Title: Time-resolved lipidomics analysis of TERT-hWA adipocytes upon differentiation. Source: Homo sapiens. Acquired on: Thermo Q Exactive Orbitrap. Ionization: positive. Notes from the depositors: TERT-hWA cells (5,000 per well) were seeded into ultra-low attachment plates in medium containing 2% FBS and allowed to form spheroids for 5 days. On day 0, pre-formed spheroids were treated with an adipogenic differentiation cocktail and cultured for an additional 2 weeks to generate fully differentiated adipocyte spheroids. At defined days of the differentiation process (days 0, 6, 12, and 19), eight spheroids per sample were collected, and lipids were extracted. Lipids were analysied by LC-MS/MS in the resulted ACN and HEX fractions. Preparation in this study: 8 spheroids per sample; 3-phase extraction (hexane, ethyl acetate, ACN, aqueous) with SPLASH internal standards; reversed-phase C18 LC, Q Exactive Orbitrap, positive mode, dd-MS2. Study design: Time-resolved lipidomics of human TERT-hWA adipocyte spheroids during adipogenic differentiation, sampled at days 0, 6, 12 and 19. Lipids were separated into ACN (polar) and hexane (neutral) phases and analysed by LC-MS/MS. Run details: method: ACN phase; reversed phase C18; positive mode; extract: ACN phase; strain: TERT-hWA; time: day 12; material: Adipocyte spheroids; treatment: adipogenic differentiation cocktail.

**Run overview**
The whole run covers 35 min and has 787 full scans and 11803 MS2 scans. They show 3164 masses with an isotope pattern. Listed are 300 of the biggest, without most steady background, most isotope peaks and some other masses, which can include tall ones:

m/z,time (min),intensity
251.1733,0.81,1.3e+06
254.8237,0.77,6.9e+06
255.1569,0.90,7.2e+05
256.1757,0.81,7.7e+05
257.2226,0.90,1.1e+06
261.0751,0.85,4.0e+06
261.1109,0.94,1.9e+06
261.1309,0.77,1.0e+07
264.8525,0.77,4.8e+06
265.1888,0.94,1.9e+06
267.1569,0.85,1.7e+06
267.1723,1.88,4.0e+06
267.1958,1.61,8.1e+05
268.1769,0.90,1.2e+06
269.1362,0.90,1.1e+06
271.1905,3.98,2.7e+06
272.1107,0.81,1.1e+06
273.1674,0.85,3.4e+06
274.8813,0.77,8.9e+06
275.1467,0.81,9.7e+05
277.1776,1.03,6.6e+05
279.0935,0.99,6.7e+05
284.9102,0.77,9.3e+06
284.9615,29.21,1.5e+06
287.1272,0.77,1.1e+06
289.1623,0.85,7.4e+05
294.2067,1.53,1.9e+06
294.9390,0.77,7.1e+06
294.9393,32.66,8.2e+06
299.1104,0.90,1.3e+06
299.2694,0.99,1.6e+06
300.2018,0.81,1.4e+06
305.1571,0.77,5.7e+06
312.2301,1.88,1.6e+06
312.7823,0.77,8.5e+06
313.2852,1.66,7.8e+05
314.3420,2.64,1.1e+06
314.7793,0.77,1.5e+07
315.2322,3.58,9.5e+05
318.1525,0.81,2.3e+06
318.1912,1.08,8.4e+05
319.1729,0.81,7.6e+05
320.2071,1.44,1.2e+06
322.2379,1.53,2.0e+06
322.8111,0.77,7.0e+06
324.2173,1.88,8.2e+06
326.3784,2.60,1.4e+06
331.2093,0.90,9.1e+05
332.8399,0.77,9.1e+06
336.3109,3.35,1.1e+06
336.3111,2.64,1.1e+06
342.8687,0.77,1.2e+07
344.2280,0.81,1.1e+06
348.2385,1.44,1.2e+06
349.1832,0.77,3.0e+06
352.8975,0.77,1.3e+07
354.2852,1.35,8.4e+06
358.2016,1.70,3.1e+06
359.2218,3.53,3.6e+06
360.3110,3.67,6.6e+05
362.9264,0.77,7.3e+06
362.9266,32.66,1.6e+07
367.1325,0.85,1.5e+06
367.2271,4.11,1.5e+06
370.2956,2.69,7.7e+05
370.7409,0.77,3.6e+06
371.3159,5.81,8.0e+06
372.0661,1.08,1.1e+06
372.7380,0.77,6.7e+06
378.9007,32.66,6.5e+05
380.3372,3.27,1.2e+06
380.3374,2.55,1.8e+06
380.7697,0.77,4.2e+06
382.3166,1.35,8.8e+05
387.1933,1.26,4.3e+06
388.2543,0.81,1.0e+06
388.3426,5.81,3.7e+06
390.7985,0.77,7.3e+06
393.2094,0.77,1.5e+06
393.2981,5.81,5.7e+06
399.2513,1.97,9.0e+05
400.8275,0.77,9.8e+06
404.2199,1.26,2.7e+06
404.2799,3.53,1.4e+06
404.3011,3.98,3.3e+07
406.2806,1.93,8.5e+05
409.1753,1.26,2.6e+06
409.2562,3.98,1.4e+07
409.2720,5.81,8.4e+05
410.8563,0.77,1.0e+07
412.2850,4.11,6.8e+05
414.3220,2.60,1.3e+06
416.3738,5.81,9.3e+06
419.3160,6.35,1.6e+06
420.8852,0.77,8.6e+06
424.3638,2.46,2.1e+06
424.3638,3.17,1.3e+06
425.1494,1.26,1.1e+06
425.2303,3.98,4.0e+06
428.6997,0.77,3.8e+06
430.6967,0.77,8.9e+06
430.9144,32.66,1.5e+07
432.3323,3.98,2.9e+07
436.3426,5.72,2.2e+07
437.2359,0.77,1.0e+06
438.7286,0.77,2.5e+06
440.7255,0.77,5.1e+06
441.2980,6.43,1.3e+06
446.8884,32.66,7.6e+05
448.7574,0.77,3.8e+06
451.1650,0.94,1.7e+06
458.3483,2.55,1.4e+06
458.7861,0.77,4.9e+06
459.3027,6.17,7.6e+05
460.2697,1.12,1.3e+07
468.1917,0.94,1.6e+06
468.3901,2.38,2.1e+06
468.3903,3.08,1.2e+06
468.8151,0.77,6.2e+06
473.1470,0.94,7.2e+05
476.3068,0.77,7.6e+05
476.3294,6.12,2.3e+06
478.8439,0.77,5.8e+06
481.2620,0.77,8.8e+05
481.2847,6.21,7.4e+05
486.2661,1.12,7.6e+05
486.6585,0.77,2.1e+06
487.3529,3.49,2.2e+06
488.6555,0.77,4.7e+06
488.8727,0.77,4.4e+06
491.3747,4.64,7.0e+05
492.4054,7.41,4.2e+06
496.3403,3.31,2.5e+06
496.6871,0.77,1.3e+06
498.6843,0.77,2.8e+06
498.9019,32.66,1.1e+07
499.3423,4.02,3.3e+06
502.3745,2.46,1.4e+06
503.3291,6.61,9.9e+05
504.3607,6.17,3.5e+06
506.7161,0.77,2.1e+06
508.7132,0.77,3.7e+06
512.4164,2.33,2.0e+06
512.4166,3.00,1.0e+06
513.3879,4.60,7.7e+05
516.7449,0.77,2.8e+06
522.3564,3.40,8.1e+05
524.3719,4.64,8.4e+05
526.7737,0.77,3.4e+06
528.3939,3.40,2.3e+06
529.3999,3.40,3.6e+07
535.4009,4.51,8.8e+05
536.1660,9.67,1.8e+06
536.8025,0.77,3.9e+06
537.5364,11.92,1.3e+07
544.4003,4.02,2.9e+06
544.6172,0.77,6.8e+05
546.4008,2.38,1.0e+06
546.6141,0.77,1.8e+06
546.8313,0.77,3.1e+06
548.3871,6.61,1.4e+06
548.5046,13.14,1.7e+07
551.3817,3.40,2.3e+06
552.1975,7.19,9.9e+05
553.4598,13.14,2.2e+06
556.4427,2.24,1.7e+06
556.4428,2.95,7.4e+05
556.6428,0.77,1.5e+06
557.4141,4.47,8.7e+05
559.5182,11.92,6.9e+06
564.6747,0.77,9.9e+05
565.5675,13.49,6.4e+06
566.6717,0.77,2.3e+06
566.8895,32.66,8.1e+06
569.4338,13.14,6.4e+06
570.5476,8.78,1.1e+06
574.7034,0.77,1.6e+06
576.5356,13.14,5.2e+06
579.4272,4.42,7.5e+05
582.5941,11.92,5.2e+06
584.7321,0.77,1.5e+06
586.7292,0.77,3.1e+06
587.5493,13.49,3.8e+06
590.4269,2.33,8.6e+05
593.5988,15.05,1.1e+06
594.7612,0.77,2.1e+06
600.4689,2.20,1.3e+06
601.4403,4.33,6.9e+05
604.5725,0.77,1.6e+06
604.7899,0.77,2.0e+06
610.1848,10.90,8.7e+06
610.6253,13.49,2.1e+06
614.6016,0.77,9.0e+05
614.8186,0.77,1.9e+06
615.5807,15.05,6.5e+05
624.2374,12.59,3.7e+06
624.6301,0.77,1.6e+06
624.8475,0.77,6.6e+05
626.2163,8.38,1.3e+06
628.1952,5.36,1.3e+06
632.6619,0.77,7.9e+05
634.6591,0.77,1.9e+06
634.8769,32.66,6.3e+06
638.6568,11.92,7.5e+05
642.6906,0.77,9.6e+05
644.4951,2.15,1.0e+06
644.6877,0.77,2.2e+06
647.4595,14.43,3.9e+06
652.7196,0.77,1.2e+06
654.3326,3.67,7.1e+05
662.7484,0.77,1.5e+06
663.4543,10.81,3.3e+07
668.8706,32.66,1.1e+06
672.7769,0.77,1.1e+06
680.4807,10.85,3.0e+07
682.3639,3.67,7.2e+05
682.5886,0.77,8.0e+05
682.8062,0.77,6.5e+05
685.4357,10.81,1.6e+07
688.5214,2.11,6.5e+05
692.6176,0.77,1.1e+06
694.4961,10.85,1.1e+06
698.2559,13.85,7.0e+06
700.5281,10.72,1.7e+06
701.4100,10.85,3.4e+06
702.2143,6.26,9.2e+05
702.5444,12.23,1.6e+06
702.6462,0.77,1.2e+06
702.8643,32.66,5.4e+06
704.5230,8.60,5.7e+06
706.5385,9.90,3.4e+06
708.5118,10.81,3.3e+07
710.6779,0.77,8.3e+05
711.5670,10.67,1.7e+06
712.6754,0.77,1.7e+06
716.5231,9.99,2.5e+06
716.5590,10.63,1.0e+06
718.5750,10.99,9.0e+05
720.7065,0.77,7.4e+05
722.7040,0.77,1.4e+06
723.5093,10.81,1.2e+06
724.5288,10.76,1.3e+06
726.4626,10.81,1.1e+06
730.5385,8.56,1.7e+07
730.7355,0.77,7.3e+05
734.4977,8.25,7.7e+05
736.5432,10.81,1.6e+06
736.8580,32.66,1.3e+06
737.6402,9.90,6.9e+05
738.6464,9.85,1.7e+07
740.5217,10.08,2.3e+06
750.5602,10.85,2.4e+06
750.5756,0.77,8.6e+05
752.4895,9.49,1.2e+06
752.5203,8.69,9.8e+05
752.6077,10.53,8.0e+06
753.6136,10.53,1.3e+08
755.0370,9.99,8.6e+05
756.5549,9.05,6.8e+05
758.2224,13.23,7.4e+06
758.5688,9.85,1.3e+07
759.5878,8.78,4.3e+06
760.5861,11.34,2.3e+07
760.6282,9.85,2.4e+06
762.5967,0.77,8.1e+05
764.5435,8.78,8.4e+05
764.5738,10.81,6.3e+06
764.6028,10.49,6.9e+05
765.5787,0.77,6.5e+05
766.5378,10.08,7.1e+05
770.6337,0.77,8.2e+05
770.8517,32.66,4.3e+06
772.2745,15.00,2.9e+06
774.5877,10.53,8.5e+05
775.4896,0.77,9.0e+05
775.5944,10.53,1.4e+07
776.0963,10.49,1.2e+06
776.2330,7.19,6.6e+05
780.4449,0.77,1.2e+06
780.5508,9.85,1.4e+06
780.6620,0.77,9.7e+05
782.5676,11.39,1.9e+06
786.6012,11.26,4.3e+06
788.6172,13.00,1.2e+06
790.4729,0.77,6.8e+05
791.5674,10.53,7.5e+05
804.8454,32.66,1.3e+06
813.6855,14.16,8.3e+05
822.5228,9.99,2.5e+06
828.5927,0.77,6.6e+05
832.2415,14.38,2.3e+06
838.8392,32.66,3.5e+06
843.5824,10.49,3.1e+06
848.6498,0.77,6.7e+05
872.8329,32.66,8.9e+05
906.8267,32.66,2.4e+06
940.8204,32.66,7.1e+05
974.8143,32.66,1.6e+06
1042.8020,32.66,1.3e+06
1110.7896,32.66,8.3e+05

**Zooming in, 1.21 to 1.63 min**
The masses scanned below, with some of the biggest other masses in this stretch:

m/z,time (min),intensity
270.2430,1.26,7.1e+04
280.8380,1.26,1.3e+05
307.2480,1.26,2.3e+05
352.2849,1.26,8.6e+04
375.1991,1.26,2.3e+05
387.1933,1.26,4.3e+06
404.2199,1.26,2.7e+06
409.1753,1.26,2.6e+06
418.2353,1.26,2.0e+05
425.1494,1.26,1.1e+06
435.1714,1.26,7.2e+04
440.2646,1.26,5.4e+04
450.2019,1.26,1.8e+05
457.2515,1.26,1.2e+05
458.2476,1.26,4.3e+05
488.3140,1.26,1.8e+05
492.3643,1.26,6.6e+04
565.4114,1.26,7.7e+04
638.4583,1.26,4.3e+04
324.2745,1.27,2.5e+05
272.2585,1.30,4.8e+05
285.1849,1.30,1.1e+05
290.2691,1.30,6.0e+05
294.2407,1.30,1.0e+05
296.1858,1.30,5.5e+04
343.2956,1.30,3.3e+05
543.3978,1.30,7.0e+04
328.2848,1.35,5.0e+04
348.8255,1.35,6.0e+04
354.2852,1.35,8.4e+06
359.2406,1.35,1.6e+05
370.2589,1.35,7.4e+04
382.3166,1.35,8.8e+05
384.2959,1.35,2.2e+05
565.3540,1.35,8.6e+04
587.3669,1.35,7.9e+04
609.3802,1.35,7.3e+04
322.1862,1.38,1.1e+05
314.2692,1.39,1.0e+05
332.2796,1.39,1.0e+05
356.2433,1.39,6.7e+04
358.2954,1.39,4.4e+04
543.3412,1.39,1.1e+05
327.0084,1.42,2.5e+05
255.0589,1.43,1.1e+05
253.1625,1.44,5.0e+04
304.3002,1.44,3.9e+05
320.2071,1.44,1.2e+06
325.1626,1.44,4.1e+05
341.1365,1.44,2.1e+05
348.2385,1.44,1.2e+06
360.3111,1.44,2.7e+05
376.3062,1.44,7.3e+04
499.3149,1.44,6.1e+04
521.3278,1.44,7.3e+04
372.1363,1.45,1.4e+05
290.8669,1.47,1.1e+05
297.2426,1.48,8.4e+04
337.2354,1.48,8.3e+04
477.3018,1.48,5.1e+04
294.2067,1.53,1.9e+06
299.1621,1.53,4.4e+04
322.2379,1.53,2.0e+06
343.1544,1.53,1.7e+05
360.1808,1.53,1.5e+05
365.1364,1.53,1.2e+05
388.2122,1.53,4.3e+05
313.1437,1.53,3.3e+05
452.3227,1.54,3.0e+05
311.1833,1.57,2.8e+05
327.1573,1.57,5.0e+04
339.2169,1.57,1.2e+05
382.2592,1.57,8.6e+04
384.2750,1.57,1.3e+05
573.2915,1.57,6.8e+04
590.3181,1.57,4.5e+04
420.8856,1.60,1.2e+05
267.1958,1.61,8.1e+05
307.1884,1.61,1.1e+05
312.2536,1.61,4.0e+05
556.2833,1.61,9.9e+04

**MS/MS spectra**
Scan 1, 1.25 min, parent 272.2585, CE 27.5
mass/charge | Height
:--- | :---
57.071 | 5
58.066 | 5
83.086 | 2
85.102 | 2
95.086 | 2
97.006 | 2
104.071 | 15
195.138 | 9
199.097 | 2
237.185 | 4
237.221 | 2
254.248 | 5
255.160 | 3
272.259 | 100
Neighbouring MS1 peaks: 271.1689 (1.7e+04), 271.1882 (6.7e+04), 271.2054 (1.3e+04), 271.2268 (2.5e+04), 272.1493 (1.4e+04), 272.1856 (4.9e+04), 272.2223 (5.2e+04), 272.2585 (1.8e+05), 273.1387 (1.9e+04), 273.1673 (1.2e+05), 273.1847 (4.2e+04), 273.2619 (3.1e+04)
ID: The ion is C16H34NO2+.
Annotated peaks:
272.259 = C16H34NO2+ precursor
254.248 = C16H32NO+ (loss of H2O)
237.221 = C16H29O+ (loss of H2O + NH3)
104.071 = C4H10NO2+
95.086 = C7H11+
85.102 = C6H13+
83.086 = C6H11+
58.066 = C3H8N+
57.071 = C4H9+

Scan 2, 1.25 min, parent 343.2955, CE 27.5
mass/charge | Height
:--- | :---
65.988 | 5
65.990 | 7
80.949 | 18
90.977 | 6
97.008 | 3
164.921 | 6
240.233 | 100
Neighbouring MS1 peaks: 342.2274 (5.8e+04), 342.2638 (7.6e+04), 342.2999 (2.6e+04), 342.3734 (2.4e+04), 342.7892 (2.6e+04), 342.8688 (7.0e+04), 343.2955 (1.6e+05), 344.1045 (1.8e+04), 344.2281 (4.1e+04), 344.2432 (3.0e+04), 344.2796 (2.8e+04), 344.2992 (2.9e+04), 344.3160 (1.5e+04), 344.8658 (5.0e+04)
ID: The ion is C19H39N2O3+. Class: Carboxylic acids and derivatives.
Annotated peaks:
240.233 = C15H30NO+

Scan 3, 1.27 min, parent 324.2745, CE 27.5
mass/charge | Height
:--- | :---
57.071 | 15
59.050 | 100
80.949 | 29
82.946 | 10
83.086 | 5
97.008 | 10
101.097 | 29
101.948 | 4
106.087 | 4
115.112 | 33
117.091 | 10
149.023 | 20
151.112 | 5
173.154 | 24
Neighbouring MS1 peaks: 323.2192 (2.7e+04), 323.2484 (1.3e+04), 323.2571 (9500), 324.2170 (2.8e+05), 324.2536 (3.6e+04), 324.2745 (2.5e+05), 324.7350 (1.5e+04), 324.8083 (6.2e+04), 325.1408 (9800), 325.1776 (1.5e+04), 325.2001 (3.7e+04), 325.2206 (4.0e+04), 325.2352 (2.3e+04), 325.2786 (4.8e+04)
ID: C16H38NO5+; most likely C16H34O5 as [M+NH4]+. No structure assigned. Class: Organooxygen compounds.
Possible structures for C16H34O5 [M+NH4]+ (probability):
34% 3-[3-[3-(3-butoxypropoxy)propoxy]propoxy]propan-1-ol, CCCCOCCCOCCCOCCCOCCCO
21% CCCCOCC(C)OCC(C)OCC(C)OCC(C)O
4% 2-[2-[2-(2-butoxypropoxy)propoxy]propoxy]propan-1-ol, CCCCOC(C)COC(C)COC(C)COC(C)CO
41% something else
Annotated peaks:
173.154 = C10H21O2+
151.112 = C10H15O+
117.091 = C6H13O2+
115.112 = C7H15O+
101.097 = C6H13O+
83.086 = C6H11+
59.050 = C3H7O+
57.071 = C4H9+

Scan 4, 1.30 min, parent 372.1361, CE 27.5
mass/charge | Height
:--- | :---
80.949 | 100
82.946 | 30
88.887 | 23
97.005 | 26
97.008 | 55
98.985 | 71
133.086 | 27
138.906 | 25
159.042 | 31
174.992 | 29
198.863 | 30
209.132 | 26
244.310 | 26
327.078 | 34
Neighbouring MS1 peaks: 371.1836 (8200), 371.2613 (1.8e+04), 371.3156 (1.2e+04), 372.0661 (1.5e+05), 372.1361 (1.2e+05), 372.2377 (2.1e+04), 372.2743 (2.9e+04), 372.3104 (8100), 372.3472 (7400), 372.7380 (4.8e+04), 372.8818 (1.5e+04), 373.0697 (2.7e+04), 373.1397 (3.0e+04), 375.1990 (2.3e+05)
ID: Losses from the precursor: C2H7N to 327.078. Small ions: 133.086 C6H13O3+. Often a marker: 133.086 (polyethylene glycol unit); isomers are possible. No formula scored well. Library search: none. The spectrum may be mixed.

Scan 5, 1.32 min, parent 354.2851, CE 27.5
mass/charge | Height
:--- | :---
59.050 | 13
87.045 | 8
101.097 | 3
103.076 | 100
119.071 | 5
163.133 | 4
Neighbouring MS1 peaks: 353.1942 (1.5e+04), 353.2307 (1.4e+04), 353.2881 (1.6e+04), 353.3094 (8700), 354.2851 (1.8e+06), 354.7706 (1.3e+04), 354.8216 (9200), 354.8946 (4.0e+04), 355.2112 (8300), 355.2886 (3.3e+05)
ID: C17H40NO6+; most likely C17H36O6 as [M+NH4]+. No structure assigned. Class: Organooxygen compounds.
Possible structures for C17H36O6 [M+NH4]+ (probability):
33% CCCCOCCOCCOCOCCOCCOCCCC
67% something else
Annotated peaks:
163.133 = C8H19O3+
119.071 = C5H11O3+
103.076 = C5H11O2+
87.045 = C4H7O2+
59.050 = C3H7O+

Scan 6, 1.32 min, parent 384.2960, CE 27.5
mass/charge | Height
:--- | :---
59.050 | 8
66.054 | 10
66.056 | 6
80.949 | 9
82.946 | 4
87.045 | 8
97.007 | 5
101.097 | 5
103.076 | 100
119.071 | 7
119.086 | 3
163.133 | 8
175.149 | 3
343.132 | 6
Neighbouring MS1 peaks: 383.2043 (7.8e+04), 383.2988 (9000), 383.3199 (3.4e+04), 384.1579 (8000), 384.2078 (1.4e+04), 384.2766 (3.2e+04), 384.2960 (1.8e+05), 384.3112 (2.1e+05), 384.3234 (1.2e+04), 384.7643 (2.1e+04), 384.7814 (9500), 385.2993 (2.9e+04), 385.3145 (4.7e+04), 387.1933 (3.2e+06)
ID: C18H42NO7+; most likely C18H38O7 as [M+NH4]+. No structure assigned. Class: Organooxygen compounds.
Possible structures for C18H38O7 [M+NH4]+ (probability):
21% CCCCOCCOCCOCOCOCCOCCOCCCC (in silico)
79% something else
Annotated peaks:
163.133 = C8H19O3+
119.071 = C5H11O3+
103.076 = C5H11O2+
101.097 = C6H13O+
87.045 = C4H7O2+
59.050 = C3H7O+

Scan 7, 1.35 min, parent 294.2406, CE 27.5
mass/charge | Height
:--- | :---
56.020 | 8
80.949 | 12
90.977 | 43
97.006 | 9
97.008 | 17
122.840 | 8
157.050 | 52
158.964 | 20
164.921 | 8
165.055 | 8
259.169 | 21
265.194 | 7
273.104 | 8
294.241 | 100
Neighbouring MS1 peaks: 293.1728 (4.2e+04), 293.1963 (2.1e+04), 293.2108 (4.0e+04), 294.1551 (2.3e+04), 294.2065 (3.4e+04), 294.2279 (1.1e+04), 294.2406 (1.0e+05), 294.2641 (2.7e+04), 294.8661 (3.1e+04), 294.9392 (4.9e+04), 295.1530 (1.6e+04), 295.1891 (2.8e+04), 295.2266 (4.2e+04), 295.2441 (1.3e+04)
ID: The ion is C16H33NNaO2+. Another ion of the same compound would help confirm this. The spectrum may be mixed.

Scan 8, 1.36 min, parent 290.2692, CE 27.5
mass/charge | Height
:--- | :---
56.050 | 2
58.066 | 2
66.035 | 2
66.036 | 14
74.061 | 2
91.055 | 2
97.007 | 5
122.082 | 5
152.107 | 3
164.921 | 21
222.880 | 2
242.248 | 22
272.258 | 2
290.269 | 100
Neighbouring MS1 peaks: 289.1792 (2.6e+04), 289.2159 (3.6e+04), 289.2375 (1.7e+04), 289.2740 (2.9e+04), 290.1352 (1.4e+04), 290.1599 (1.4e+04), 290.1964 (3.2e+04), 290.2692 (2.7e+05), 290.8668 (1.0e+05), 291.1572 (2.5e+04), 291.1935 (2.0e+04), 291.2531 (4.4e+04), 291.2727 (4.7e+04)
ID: C16H36NO3+; most likely C16H36NO3 as [M]+. No structure assigned.

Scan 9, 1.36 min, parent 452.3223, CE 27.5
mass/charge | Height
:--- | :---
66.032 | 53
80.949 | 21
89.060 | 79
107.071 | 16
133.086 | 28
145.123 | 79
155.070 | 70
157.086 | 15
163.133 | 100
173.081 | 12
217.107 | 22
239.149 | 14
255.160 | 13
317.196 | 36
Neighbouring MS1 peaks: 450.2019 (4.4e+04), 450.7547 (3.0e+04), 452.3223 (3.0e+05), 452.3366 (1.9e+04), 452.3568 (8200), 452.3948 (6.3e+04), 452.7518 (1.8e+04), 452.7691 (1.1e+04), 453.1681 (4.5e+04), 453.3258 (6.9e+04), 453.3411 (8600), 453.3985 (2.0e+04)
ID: [M+NH4]+ of C22H42O8; best candidate, uncertain: Bis[2-(2-butoxyethoxy)ethyl] hexandioate, CCCCOCCOCCOC(=O)CCCCC(=O)OCCOCCOCCCC.
Possible structures for C22H42O8 [M+NH4]+ (probability):
70% Bis[2-(2-butoxyethoxy)ethyl] hexandioate, CCCCOCCOCCOC(=O)CCCCC(=O)OCCOCCOCCCC
30% something else
Annotated peaks:
239.149 = C10H23O6+
217.107 = C10H17O5+
173.081 = C8H13O4+
163.133 = C8H19O3+
157.086 = C8H13O3+
155.070 = C8H11O3+
145.123 = C8H17O2+
133.086 = C6H13O3+
107.071 = C4H11O3+
89.060 = C4H9O2+

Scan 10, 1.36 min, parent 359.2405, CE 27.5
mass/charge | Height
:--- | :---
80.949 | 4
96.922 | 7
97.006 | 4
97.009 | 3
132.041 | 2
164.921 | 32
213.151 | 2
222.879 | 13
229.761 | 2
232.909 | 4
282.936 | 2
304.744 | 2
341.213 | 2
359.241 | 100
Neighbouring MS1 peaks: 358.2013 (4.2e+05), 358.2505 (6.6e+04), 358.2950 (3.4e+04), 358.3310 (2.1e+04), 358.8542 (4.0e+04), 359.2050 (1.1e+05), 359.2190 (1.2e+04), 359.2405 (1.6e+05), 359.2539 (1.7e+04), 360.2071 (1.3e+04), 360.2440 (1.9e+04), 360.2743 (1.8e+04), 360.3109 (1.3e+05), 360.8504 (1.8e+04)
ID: Appears at about the same time as scan 5, and together they fit one molecule, C17H36O6, as [M+NH4]+ there and [M+Na]+ here. That would make the ion C17H36NaO6+.

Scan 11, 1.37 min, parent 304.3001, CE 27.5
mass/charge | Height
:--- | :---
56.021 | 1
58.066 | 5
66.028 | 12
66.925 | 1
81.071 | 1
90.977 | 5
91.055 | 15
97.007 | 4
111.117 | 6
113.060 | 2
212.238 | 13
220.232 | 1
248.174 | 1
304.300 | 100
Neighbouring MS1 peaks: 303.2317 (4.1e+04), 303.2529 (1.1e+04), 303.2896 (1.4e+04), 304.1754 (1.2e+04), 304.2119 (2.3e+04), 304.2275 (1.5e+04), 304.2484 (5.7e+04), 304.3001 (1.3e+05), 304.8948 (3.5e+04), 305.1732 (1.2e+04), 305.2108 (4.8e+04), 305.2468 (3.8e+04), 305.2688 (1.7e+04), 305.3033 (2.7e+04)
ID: The ion is C21H38N+. Class: Benzene and substituted derivatives.
Annotated peaks:
304.300 = C21H38N+ precursor
212.238 = C14H30N+ (loss of C7H8)
111.117 = C8H15+
91.055 = C7H7+
81.071 = C6H9+
58.066 = C3H8N+

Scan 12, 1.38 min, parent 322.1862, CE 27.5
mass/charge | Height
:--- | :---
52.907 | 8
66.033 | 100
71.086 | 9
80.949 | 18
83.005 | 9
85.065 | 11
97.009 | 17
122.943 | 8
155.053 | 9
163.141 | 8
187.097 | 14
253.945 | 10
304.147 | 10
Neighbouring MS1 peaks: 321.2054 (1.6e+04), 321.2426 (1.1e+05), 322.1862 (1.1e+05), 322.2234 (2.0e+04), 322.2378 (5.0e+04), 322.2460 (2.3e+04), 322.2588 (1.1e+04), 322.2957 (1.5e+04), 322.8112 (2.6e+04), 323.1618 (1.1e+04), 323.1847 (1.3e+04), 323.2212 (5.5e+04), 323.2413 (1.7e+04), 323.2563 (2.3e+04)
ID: Small ions: 85.065 C5H9O+, 71.086 C5H11+. No formula scored well. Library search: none. The spectrum may be mixed.

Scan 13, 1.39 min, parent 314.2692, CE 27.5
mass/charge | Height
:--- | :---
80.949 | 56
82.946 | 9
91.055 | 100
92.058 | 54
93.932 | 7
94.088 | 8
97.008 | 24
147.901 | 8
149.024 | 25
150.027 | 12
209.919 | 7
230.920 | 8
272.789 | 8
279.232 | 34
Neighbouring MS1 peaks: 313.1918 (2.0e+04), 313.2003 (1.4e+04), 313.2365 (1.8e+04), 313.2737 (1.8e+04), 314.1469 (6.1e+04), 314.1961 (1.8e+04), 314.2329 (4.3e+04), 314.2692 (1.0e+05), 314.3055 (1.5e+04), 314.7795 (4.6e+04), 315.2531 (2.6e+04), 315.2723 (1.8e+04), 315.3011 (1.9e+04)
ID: Tentatively the lipid FA 18:2;O (C18H32O3, [M+NH4]+). The spectrum may be mixed.

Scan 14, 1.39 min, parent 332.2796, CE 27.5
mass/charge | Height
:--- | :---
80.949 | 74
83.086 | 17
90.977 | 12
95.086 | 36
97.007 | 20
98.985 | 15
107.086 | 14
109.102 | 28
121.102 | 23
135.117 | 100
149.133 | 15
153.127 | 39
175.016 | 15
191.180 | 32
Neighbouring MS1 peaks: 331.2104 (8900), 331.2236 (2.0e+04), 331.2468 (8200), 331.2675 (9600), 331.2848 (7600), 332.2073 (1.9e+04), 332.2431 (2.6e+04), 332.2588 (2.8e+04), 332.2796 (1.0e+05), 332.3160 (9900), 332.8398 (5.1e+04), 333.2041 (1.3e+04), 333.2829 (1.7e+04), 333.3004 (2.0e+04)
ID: C18H38NO4+; most likely C18H34O4 as [M+NH4]+. No structure assigned.
Annotated peaks:
153.127 = C10H17O+
149.133 = C11H17+
135.117 = C10H15+
121.102 = C9H13+
109.102 = C8H13+
107.086 = C8H11+
95.086 = C7H11+
83.086 = C6H11+

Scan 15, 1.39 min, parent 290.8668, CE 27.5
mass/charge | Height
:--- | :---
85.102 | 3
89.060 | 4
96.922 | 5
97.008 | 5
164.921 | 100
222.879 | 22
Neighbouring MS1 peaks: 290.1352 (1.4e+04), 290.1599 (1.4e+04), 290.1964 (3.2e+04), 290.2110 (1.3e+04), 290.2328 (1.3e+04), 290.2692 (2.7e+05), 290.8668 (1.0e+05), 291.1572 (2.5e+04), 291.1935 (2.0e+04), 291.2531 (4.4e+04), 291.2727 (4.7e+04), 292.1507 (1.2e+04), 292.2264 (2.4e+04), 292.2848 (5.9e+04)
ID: Reads as inorganic or metal-containing ion. The spectrum may be mixed.

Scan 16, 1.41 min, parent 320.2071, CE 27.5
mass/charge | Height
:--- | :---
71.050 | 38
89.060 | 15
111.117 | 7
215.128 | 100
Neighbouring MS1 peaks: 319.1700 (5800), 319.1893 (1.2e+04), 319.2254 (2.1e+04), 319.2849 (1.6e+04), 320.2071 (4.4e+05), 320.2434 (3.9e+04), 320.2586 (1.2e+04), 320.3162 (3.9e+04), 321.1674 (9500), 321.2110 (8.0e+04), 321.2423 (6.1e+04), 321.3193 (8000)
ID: Likely Tributyrin (C4:0), CCCC(=O)OCC(COC(=O)CCC)OC(=O)CCC (C15H26O6, [M+NH4]+).
Possible structures for C15H26O6 [M+NH4]+ (probability):
80% Tributyrin (C4:0), CCCC(=O)OCC(COC(=O)CCC)OC(=O)CCC
4% 2,3-bis(2-methylpropanoyloxy)propyl 2-methylpropanoate, CC(C)C(=O)OCC(COC(=O)C(C)C)OC(=O)C(C)C
16% something else
Annotated peaks:
215.128 = C11H19O4+
111.117 = C8H15+
89.060 = C4H9O2+
71.050 = C4H7O+

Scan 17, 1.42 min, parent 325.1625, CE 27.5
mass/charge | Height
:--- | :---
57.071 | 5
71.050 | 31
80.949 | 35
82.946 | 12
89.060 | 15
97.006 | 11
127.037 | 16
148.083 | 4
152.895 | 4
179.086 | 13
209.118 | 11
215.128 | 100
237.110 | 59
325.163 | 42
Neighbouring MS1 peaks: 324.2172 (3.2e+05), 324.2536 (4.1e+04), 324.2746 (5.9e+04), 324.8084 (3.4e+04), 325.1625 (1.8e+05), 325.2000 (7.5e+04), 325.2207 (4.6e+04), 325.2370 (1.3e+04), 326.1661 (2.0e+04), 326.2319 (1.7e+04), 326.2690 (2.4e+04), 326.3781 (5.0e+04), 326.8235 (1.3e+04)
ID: Comes out with scan 16, and the two masses fit one molecule, C15H26O6, as [M+NH4]+ there and [M+Na]+ here. Likely Tributyrin (C4:0), CCCC(=O)OCC(COC(=O)CCC)OC(=O)CCC (C15H26O6, [M+Na]+). Class: Glycerolipids. The spectrum may be mixed.
Possible structures for C15H26O6 [M+Na]+ (probability):
84% Tributyrin (C4:0), CCCC(=O)OCC(COC(=O)CCC)OC(=O)CCC
4% 1,1-di(butanoyloxy)propyl butanoate, CCCC(=O)OC(CC)(OC(=O)CCC)OC(=O)CCC
3% 2,3-bis(2-methylpropanoyloxy)propyl 2-methylpropanoate, CC(C)C(=O)OCC(COC(=O)C(C)C)OC(=O)C(C)C
9% something else
Annotated peaks:
325.163 = C15H26NaO6+ precursor
237.110 = C11H18NaO4+ (loss of C4H8O2)
215.128 = C11H19O4+
209.118 = C12H17O3+
127.037 = C4H8NaO3+
89.060 = C4H9O2+
71.050 = C4H7O+
57.071 = C4H9+

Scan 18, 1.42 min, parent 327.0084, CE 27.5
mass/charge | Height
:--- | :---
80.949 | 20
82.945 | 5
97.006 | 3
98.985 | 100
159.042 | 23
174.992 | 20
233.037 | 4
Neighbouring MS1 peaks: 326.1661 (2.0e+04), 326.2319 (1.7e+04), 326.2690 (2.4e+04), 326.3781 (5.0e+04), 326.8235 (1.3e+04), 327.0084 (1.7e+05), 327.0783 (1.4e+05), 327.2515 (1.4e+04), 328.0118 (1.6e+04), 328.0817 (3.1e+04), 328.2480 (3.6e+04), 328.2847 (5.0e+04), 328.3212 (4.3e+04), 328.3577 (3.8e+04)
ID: Ion formula probably C9H19Cl3O4P+. The spectrum may be mixed.

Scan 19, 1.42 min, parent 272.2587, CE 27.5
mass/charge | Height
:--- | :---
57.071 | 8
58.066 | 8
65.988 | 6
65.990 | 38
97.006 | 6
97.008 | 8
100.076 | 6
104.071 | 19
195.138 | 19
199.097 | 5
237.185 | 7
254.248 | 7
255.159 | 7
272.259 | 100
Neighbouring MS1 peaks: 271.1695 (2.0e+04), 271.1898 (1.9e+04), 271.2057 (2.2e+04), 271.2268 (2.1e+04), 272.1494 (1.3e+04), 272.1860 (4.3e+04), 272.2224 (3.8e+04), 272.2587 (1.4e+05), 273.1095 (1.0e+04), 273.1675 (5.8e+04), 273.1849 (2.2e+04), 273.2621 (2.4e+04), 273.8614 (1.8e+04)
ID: C16H34NO2+; most likely C16H33NO2 as [M+H]+. No structure assigned.

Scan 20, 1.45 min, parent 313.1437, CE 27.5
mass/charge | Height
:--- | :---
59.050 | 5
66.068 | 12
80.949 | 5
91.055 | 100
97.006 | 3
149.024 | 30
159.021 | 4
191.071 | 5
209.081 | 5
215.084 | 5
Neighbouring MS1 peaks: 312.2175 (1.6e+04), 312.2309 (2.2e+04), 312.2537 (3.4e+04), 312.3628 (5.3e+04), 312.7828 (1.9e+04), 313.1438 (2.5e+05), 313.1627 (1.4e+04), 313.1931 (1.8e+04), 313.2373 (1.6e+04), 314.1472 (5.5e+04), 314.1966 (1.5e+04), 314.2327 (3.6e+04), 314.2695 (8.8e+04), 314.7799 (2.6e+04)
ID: Likely Benzyl butyl phthalate, CCCCOC(=O)c1ccccc1C(=O)OCc1ccccc1 or a close isomer (C19H20O4, [M+H]+). Class: Benzene and substituted derivatives.
Annotated peaks:
209.081 = C11H13O4+
191.071 = C11H11O3+
149.024 = C8H5O3+
91.055 = C7H7+
59.050 = C3H7O+

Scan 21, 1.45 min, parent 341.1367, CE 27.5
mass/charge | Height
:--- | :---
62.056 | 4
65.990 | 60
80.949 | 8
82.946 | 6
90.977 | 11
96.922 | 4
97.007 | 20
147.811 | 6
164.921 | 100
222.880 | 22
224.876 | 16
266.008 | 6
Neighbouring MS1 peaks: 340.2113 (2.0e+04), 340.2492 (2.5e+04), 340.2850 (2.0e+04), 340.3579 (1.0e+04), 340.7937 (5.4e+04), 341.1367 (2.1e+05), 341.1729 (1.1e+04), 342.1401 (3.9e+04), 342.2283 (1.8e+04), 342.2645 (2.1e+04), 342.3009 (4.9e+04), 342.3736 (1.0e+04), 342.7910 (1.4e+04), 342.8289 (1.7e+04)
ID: Appears at about the same time as scan 16, and together they fit one molecule, C15H26O6, as [M+NH4]+ there and [M+K]+ here. So this ion is probably C15H26KO6+.

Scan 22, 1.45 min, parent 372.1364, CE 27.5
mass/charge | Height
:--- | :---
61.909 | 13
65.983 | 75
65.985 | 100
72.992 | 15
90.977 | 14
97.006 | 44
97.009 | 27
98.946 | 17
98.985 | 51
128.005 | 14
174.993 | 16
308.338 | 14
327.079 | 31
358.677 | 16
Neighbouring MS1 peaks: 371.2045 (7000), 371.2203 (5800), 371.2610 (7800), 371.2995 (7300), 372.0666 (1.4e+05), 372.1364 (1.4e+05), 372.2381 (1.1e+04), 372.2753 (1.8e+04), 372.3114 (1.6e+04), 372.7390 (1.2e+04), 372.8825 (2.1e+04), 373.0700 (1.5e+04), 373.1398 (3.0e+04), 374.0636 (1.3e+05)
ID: Losses from the precursor: C2H7N to 327.079. Small ions: 72.992 C2HO3+. No formula scored well. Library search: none. The spectrum may be mixed.

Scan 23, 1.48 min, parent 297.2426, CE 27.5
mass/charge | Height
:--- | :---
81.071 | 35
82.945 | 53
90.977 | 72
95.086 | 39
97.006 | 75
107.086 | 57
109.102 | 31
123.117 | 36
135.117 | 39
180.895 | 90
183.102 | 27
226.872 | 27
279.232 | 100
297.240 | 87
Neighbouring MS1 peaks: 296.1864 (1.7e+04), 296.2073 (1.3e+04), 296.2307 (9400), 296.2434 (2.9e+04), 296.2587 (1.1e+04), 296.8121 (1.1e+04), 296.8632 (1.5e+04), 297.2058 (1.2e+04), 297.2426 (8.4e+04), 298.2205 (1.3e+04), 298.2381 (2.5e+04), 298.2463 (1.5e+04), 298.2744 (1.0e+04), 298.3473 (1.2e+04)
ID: Losses from the precursor: H2O to 279.232. Small ions: 135.117 C10H15+, 123.117 C9H15+, 109.102 C8H13+, 107.086 C8H11+, 95.086 C7H11+. No formula scored well. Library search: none.

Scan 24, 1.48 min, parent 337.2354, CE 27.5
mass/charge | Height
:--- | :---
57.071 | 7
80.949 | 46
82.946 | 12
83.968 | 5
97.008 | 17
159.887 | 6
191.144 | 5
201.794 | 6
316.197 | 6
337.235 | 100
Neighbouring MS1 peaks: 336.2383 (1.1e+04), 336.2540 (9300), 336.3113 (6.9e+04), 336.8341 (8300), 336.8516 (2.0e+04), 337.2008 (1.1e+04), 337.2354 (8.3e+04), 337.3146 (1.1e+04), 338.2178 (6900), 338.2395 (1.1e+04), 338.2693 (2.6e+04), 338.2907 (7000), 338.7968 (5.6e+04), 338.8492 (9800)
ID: Ion formula probably C18H34NaO4+. Another ion of the same compound would help confirm this.

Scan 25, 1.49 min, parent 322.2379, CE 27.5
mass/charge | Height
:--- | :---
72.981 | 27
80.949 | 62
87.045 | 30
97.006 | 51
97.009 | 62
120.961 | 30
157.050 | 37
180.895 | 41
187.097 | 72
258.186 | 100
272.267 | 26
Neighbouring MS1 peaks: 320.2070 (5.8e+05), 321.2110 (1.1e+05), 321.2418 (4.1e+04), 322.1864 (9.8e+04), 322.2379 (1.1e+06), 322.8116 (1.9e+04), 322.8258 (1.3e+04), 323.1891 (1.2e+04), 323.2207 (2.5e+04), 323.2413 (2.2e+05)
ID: Ion formula probably C19H32NO3+. This scan alone may not settle the call. Some main peaks are unassigned, so the spectrum may be mixed.

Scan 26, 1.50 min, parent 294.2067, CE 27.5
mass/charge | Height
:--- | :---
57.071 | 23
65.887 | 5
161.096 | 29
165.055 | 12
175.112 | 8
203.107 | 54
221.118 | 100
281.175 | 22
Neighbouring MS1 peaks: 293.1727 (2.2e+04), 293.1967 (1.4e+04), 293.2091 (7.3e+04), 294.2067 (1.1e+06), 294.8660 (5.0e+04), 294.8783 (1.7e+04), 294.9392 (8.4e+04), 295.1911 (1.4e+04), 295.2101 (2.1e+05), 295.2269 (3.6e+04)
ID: The ion is C17H28NO3+. Class: Benzene and substituted derivatives.
Annotated peaks:
221.118 = C13H17O3+ (loss of C4H11N)
175.112 = C12H15O+
165.055 = C9H9O3+
161.096 = C11H13O+
57.071 = C4H9+

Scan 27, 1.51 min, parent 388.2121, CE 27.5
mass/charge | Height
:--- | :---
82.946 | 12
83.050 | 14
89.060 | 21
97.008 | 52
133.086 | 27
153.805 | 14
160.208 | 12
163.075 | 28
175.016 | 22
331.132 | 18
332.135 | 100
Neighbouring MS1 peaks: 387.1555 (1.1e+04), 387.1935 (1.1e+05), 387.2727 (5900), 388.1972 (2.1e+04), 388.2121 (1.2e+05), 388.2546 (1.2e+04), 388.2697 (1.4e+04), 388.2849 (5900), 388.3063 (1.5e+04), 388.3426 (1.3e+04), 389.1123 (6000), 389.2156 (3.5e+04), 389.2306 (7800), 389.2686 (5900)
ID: Ion formula probably C22H30NO5+. This spectrum alone may not be enough to confirm it. Some main peaks are unassigned, so the spectrum may be mixed.

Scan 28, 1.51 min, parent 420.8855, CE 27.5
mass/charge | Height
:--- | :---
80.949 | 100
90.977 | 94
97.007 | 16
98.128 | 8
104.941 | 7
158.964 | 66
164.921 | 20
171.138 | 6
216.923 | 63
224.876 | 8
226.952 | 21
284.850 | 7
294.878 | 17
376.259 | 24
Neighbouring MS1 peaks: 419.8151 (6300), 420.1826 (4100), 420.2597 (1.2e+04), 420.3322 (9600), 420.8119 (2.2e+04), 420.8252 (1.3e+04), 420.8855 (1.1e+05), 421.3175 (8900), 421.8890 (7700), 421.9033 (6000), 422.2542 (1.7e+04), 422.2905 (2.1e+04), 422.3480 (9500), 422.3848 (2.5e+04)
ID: Reads as inorganic or metal-containing ion.

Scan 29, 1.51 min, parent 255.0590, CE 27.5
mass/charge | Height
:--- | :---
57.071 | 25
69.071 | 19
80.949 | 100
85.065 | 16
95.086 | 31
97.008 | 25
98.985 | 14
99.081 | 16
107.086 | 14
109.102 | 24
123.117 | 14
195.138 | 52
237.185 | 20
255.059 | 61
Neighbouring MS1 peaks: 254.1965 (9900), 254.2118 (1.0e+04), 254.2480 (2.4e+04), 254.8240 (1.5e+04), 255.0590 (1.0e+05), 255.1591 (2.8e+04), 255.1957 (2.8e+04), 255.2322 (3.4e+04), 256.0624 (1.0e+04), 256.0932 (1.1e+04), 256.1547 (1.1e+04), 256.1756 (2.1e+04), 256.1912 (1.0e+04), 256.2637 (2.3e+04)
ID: No formula scored well. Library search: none. The spectrum may be mixed.

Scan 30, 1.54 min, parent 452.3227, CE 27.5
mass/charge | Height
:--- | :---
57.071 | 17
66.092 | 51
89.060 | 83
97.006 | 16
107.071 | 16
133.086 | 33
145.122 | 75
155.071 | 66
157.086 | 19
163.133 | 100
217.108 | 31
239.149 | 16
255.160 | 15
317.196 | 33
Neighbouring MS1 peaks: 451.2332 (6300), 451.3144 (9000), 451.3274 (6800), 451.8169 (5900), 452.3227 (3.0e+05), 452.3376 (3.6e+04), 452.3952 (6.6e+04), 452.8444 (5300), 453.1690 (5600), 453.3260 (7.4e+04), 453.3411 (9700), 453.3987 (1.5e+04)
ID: [M+NH4]+ of C22H42O8; best candidate, uncertain: Bis[2-(2-butoxyethoxy)ethyl] hexandioate, CCCCOCCOCCOC(=O)CCCCC(=O)OCCOCCOCCCC.
Possible structures for C22H42O8 [M+NH4]+ (probability):
70% Bis[2-(2-butoxyethoxy)ethyl] hexandioate, CCCCOCCOCCOC(=O)CCCCC(=O)OCCOCCOCCCC
30% something else
Annotated peaks:
239.149 = C10H23O6+
217.108 = C10H17O5+
163.133 = C8H19O3+
157.086 = C8H13O3+
155.071 = C8H11O3+
145.122 = C8H17O2+
133.086 = C6H13O3+
107.071 = C4H11O3+
89.060 = C4H9O2+
57.071 = C4H9+

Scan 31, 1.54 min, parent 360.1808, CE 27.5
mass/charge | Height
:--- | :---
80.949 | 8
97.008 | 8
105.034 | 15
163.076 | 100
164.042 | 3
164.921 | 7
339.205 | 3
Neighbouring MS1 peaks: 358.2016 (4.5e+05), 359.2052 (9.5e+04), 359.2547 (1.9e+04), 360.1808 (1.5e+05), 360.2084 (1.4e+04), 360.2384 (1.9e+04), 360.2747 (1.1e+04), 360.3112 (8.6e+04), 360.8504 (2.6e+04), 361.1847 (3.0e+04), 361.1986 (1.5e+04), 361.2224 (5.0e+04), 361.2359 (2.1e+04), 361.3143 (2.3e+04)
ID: Ion formula probably C20H26NO5+. The spectrum may be mixed.
Possible structures for C20H22O5 [M+NH4]+ (probability):
36% Di(propylene glycol) dibenzoate, CC(COCC(C)OC(=O)c1ccccc1)OC(=O)c1ccccc1
64% something else
Annotated peaks:
163.076 = C10H11O2+
105.034 = C7H5O+

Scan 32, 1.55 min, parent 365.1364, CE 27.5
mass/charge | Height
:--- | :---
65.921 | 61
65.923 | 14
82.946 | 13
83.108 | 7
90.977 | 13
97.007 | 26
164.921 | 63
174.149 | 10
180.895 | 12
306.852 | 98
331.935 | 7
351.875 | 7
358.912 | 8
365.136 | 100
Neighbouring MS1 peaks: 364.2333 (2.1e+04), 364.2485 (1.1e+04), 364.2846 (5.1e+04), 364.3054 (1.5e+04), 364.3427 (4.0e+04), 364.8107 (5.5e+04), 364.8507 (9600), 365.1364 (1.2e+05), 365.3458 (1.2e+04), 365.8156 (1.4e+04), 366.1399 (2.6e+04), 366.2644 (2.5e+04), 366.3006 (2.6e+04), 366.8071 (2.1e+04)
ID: Elutes with scan 31, and the two masses fit one molecule, C20H22O5, as [M+NH4]+ there and [M+Na]+ here. So this ion is probably C20H22NaO5+.

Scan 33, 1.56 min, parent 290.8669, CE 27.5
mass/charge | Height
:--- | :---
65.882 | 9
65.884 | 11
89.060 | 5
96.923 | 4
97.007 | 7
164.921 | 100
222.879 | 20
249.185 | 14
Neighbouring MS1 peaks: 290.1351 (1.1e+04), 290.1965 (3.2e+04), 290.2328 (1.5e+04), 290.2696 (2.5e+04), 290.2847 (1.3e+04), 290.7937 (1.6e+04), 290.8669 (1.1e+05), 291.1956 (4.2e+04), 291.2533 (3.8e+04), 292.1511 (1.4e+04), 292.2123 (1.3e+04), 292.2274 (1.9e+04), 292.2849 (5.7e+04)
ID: Reads as inorganic or metal-containing ion. The spectrum may be mixed.

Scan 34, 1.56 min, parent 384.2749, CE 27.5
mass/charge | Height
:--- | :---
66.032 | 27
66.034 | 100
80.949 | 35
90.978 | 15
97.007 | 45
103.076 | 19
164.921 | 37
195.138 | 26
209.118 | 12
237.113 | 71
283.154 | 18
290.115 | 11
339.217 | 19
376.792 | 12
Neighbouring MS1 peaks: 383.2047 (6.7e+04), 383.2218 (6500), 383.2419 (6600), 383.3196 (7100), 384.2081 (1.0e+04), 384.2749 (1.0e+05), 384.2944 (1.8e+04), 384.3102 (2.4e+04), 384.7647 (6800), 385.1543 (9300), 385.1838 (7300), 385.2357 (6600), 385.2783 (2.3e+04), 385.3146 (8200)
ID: Ion formula probably C21H38NO5+. Some main peaks are unassigned, so the spectrum may be mixed.

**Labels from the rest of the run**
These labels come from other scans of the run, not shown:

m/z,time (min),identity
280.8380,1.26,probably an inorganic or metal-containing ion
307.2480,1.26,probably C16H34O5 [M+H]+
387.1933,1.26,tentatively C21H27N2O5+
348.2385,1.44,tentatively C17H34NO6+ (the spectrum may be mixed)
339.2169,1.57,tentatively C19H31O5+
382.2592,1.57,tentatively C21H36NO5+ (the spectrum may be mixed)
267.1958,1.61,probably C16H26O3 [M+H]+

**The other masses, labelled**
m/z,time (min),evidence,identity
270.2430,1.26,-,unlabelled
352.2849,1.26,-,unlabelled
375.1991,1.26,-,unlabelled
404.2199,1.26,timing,probably [M+NH4]+ of the molecule that gives 387.1933 (tentatively C21H26N2O5)
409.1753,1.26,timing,probably [M+Na]+ of the molecule that gives 387.1933 (tentatively C21H26N2O5)
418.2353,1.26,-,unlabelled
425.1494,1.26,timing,probably [M+K]+ of the molecule that gives 387.1933 (tentatively C21H26N2O5)
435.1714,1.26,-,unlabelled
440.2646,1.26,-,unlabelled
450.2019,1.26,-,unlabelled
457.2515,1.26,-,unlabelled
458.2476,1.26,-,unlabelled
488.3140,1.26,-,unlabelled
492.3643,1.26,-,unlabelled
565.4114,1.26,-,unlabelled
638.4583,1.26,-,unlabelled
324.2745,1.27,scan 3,probably C16H34O5 [M+NH4]+
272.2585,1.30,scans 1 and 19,probably C16H33NO2 [M+H]+
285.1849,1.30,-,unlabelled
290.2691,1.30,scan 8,probably C16H36NO3 [M]+
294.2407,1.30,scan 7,probably C16H33NNaO2+ (the spectrum may be mixed)
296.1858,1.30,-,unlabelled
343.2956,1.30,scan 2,C19H39N2O3+
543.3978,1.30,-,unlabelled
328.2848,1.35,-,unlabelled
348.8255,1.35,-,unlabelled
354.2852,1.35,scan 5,probably C17H36O6 [M+NH4]+
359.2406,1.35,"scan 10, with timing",probably [M+Na]+ of the molecule that gives 354.2852 (C17H36O6)
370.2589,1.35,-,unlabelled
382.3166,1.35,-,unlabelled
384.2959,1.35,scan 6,probably C18H38O7 [M+NH4]+
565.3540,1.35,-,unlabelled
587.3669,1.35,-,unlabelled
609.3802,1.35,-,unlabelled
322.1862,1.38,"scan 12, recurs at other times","unlabelled (perhaps background, or a peak's tail)"
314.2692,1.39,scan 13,"tentatively FA 18:2;O, C18H32O3 [M+NH4]+ (the spectrum may be mixed)"
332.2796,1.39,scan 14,probably C18H34O4 [M+NH4]+
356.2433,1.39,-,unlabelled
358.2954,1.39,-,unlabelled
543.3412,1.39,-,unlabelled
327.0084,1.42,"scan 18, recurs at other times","tentatively C9H19Cl3O4P+ (the spectrum may be mixed) (perhaps background, or a peak's tail)"
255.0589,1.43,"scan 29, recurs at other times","unlabelled (perhaps background, or a peak's tail)"
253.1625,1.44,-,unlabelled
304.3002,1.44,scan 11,C21H38N+
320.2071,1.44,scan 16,"likely Tributyrin (C4:0), C15H26O6 [M+NH4]+"
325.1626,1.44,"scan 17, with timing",probably [M+Na]+ of the molecule that gives 320.2071 (likely Tributyrin (C4:0))
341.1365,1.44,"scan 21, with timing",probably [M+K]+ of the molecule that gives 320.2071 (likely Tributyrin (C4:0))
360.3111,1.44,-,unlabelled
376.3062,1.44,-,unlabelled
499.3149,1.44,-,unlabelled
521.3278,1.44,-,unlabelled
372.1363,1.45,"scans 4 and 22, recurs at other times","unlabelled (perhaps background, or a peak's tail)"
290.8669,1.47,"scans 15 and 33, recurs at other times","probably an inorganic or metal-containing ion (perhaps background, or a peak's tail)"
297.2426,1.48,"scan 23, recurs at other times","unlabelled (perhaps background, or a peak's tail)"
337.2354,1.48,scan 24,tentatively C18H34NaO4+
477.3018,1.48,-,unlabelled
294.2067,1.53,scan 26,C17H28NO3+
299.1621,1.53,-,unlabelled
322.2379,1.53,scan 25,tentatively C19H32NO3+ (the spectrum may be mixed)
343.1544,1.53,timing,probably [M+H]+ of the molecule that gives 360.1808 (tentatively C20H22O5)
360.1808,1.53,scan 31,"tentatively C20H26NO5+ (the spectrum may be mixed), which with 343.1544 and 365.1364 fits [M+NH4]+ of C20H22O5"
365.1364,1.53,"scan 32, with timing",probably [M+Na]+ of the molecule that gives 360.1808 (tentatively C20H22O5)
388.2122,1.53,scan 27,tentatively C22H30NO5+ (the spectrum may be mixed)
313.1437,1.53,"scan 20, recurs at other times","likely Benzyl butyl phthalate or an isomer, C19H20O4 [M+H]+, usually a lab contaminant (perhaps background, or a peak's tail)"
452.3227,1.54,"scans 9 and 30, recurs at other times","tentatively Bis[2-(2-butoxyethoxy)ethyl] hexandioate, C22H42O8 [M+NH4]+, usually a lab contaminant (perhaps background, or a peak's tail)"
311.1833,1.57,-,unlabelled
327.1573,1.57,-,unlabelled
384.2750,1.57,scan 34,tentatively C21H38NO5+ (the spectrum may be mixed)
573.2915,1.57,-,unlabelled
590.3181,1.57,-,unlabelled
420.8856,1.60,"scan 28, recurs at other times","probably an inorganic or metal-containing ion (perhaps background, or a peak's tail)"
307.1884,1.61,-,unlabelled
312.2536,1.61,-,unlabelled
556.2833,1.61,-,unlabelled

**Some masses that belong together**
- At 1.26 min, 4 masses probably come from one molecule, C21H26N2O5: 387.1933 [M+H]+, 409.1753 [M+Na]+, 404.2199 [M+NH4]+ and 425.1494 [M+K]+.
- At 1.35 min, 2 masses probably come from one molecule, C17H36O6: 354.2852 [M+NH4]+ and 359.2406 [M+Na]+.
- At 1.44 min, 3 masses probably come from one molecule, likely Tributyrin (C4:0) (C15H26O6): 320.2071 [M+NH4]+, 325.1626 [M+Na]+ and 341.1365 [M+K]+.
- At 1.53 min, 3 masses probably come from one molecule, C20H22O5: 360.1808 [M+NH4]+, 343.1544 [M+H]+ and 365.1364 [M+Na]+.